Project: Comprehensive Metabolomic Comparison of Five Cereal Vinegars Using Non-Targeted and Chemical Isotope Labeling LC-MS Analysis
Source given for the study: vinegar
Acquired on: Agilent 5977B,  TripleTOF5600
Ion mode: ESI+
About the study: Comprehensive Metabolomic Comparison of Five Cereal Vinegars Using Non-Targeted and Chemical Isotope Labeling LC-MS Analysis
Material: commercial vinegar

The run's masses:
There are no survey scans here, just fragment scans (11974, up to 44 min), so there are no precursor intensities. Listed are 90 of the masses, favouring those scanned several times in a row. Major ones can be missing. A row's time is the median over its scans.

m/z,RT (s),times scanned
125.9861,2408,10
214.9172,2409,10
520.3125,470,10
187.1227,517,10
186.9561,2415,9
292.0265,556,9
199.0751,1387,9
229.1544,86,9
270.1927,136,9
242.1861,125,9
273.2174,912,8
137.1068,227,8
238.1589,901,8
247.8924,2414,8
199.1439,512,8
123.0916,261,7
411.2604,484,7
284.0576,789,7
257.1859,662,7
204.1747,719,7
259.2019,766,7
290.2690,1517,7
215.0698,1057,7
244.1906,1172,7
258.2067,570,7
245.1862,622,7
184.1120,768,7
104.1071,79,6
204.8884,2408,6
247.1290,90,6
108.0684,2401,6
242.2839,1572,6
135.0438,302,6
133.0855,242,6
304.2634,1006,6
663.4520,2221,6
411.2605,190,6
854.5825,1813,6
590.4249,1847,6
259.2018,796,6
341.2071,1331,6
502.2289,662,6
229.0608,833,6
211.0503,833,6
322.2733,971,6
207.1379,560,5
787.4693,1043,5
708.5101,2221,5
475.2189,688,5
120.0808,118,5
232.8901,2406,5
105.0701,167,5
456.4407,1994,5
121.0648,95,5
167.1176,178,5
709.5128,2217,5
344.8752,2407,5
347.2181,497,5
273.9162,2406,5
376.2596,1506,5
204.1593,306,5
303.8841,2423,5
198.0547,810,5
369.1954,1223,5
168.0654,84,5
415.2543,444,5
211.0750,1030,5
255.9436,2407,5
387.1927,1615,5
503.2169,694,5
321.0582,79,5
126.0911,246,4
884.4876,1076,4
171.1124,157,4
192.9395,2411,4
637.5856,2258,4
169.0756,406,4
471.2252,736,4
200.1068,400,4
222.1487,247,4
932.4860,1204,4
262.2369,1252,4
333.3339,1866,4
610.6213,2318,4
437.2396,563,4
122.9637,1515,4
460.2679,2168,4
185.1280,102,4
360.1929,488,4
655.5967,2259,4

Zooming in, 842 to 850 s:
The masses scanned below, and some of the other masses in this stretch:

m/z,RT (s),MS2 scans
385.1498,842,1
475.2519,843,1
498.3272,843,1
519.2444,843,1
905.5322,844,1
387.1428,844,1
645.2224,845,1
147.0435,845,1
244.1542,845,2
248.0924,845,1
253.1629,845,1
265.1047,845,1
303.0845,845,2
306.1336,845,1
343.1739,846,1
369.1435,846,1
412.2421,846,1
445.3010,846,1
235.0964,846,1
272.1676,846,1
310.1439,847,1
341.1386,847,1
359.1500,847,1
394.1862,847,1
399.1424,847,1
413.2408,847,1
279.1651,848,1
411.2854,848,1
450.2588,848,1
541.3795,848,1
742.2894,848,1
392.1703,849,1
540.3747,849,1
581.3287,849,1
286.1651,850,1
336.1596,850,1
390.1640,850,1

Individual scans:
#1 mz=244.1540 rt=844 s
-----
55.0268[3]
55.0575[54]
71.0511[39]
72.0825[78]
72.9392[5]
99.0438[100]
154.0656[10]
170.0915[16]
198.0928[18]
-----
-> Ion formula probably C12H22NO4+. This ion alone may not settle the call. Much of the strong signal is not assigned to this ion.

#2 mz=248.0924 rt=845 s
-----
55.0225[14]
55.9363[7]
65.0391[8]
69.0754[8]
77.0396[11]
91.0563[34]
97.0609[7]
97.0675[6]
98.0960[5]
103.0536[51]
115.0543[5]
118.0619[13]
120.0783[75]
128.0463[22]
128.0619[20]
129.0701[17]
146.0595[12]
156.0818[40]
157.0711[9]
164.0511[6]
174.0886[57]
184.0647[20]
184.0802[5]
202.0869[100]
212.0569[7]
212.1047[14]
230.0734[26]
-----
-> Likely formula C13H13NO4 ([M+H]+, ion C13H14NO4+). Confidence 0.81.
Peak assignments:
- 65.0391: C5H5+
- 77.0396: C6H5+
- 103.0536: C8H7+
- 115.0543: C9H7+
- 128.0619: C10H8+•
- 129.0701: C10H9+
- 146.0595: C9H8NO+
- 156.0818: C11H10N+ loss of C2H4O4
- 202.0869: C12H12NO2+ loss of CH2O2

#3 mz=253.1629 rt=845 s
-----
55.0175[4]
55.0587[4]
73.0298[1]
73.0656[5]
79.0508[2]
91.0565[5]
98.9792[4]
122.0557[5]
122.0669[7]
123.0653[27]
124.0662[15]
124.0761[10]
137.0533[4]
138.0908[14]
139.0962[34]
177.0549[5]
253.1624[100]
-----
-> Ion formula probably C14H22NO3+. What was isolated is the M+1 isotope of that ion.

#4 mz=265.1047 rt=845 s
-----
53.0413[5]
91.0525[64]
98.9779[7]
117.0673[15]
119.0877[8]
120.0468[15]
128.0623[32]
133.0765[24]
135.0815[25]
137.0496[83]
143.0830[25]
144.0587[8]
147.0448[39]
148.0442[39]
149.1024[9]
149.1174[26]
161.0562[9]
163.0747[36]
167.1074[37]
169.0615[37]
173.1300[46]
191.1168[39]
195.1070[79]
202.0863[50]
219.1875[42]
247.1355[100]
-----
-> Ion formula probably C14H17O5+. This spectrum alone may not be enough to confirm it. Much of the strong signal is not assigned to this ion.

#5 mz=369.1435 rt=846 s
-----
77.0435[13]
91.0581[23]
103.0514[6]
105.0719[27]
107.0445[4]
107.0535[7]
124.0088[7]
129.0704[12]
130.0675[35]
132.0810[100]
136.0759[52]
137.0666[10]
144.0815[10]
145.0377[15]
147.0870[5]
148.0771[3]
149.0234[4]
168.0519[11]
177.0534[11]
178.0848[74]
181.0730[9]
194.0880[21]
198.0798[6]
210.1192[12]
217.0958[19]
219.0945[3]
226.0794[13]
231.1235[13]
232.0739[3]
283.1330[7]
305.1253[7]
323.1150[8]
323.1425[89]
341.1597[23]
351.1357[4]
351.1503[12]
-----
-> Likely formula C20H20N2O5 ([M+H]+, ion C20H21N2O5+). Confidence 0.92. Class: Carboxylic acids and derivatives.
Peak assignments:
- 103.0514: C3H7N2O2+
- 107.0445: C2H7N2O3+
- 129.0704: C10H9+
- 132.0810: C9H10N+
- 136.0759: C8H10NO+
- 144.0815: C10H10N+
- 226.0794: C18H10+•
- 283.1330: C18H19O3+ loss of C2H2N2O2

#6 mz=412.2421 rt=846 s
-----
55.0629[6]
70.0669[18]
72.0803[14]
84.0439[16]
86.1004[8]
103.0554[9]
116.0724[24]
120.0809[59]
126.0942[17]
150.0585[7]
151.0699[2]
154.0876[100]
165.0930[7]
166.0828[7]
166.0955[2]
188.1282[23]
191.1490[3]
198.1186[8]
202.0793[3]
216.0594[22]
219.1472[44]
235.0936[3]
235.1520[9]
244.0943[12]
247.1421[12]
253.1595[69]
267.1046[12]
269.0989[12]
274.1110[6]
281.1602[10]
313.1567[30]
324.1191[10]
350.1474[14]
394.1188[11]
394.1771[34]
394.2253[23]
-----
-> Low-mass fragments fit 120.0809 C8H10N+, 103.0554 C8H7+, 84.0439 C4H6NO+, 72.0803 C4H10N+. No confident formula. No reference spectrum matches.

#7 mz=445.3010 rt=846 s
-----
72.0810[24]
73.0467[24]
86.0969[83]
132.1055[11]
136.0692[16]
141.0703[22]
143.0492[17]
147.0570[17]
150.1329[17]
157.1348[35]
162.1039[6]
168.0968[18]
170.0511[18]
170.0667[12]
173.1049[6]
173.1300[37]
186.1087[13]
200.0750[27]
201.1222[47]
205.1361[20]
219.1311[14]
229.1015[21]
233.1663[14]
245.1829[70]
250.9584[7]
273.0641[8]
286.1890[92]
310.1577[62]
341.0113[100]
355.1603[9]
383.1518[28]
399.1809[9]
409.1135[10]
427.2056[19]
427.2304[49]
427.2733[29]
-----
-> Low-mass fragments fit 157.1348 C8H17N2O+, 141.0703 C11H9+, 86.0969 C5H12N+, 72.0810 C4H10N+. No confident formula. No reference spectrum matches.

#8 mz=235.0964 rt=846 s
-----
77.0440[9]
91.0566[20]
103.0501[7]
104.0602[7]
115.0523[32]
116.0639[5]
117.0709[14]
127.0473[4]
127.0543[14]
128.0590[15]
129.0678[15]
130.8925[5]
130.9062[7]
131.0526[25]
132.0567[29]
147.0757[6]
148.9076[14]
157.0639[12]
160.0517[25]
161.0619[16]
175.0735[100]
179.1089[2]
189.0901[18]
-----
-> Ion formula C13H15O4+; adduct and structure open. Much of the strong signal is not assigned to this ion.

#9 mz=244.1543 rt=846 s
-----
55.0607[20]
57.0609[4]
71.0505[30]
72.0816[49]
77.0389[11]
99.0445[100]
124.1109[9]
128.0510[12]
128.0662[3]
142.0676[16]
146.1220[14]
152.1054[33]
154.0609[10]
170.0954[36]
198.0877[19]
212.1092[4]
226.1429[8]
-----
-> Low-mass fragments fit 72.0816 C4H10N+. No confident formula. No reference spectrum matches.

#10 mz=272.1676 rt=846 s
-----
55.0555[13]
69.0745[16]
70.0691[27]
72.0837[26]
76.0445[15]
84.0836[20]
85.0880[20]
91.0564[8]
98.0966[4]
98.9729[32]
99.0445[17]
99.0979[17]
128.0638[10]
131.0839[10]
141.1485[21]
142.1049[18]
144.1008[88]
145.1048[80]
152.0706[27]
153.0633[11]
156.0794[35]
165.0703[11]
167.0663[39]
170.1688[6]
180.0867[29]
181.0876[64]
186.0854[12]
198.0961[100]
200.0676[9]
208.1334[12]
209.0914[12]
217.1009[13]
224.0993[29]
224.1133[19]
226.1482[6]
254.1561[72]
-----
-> Ion formula probably C13H23N2O4+. What was isolated is the M+1 isotope of that ion.

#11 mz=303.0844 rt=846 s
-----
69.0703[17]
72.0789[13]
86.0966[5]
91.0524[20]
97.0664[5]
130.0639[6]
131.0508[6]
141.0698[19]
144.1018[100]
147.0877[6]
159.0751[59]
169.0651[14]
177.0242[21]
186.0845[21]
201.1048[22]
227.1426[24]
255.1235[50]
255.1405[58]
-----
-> Ion formula probably C14H16NaO6+. This ion alone may not settle the call. Much of the strong signal is not assigned to this ion.

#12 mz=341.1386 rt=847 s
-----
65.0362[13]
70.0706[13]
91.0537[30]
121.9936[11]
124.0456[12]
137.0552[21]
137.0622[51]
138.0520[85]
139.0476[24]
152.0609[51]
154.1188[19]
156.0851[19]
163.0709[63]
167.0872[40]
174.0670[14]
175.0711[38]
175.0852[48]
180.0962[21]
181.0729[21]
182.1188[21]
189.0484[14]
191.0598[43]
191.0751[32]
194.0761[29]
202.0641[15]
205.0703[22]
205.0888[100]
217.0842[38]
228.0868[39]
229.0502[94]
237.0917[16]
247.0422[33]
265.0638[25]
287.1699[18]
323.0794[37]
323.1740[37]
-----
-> Ion formula probably C20H21O5+. This ion alone may not settle the call. Much of the strong signal is not assigned to this ion.

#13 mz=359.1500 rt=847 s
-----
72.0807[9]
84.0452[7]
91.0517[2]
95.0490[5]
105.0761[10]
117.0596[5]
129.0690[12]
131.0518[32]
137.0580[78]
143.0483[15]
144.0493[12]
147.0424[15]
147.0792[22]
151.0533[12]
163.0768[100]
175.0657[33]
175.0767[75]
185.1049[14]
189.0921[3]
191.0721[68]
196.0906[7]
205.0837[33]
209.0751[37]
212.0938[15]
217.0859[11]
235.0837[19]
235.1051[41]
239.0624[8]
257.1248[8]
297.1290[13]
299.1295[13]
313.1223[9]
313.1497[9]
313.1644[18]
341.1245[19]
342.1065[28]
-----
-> Ion formula probably C20H23O6+.

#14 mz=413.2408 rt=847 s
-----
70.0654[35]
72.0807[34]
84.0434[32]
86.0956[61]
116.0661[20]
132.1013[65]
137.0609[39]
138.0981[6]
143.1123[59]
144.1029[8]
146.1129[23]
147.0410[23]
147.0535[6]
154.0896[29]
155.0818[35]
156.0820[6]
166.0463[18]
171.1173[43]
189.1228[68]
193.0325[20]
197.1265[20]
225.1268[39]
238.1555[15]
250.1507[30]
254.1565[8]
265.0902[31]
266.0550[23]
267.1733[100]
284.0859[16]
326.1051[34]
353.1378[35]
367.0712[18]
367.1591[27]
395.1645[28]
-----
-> Low-mass fragments fit 171.1173 C13H15+, 156.0820 C11H10N+, 144.1029 C7H14NO2+, 137.0609 C8H9O2+, 86.0956 C5H12N+, 72.0807 C4H10N+, 70.0654 C4H8N+. No confident formula. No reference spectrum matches.

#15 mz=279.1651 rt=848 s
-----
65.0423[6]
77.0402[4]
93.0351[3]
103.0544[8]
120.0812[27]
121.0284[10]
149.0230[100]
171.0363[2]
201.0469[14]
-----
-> Low-mass fragments fit 120.0812 C8H10N+. No confident formula. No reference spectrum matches.

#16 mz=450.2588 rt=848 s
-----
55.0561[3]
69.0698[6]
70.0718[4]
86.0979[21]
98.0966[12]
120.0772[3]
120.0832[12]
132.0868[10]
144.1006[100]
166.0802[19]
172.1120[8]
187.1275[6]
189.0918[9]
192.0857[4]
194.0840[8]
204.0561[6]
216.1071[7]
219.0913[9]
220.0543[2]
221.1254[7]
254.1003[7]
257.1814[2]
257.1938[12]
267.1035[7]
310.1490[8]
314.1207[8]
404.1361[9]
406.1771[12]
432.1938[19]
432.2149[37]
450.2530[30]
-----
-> Low-mass fragments fit 172.1120 C12H14N+, 98.0966 C6H12N+, 69.0698 C5H9+. No confident formula. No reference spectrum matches.

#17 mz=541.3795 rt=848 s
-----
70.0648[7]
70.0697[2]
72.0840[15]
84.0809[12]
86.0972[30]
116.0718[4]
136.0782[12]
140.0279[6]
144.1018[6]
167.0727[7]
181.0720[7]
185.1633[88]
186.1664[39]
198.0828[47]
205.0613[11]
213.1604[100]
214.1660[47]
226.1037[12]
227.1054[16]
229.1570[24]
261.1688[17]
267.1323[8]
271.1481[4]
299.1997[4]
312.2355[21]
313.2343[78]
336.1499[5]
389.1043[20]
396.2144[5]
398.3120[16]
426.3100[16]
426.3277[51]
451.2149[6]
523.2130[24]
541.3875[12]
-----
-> Likely formula C27H49N5O6 ([M+H]+, ion C27H50N5O6+). What was isolated is the M+1 isotope of that ion. Confidence 0.88.

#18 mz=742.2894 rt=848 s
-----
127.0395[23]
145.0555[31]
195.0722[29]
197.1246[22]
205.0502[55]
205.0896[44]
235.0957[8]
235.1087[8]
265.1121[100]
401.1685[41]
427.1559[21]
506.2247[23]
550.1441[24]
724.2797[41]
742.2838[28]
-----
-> Precursor loses H2O to 724.2797. Candidate ion formulas, none certain: C38H48NO12S+ 0.22. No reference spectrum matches.

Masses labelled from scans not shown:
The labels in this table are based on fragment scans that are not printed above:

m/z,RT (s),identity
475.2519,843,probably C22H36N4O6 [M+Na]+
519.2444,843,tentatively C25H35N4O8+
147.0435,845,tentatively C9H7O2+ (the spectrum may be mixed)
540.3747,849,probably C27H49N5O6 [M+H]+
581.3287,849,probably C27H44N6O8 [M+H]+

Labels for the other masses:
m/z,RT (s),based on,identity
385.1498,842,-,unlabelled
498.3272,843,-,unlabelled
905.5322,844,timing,probably [2M+H]+ of the molecule that gives 475.2519 (C22H36N4O6)
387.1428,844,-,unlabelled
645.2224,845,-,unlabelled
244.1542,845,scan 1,tentatively C12H22NO4+ (the spectrum may be mixed)
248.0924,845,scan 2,probably C13H13NO4 [M+H]+
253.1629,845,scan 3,perhaps an isotope peak of C14H22NO3+
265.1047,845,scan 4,tentatively C14H17O5+ (the spectrum may be mixed)
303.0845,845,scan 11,tentatively C14H16NaO6+ (the spectrum may be mixed)
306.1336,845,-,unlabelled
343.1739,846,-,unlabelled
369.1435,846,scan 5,probably C20H20N2O5 [M+H]+
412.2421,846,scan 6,unlabelled
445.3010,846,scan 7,unlabelled
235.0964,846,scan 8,probably C13H15O4+ (the spectrum may be mixed)
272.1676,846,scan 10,perhaps an isotope peak of C13H23N2O4+
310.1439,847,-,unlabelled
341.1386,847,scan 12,tentatively C20H21O5+ (the spectrum may be mixed)
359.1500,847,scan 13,tentatively C20H23O6+
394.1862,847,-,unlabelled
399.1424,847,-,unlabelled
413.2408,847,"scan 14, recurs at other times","unlabelled (perhaps background, or a peak's tail)"
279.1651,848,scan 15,unlabelled
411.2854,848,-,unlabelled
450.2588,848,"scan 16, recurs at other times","unlabelled (perhaps background, or a peak's tail)"
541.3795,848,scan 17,perhaps an isotope peak of C27H50N5O6+
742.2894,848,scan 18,unlabelled
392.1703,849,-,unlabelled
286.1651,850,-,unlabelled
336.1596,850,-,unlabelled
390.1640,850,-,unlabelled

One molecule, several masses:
- At 843 s, 2 masses probably come from one molecule, C22H36N4O6: 475.2519 [M+Na]+ and 905.5322 [2M+H]+.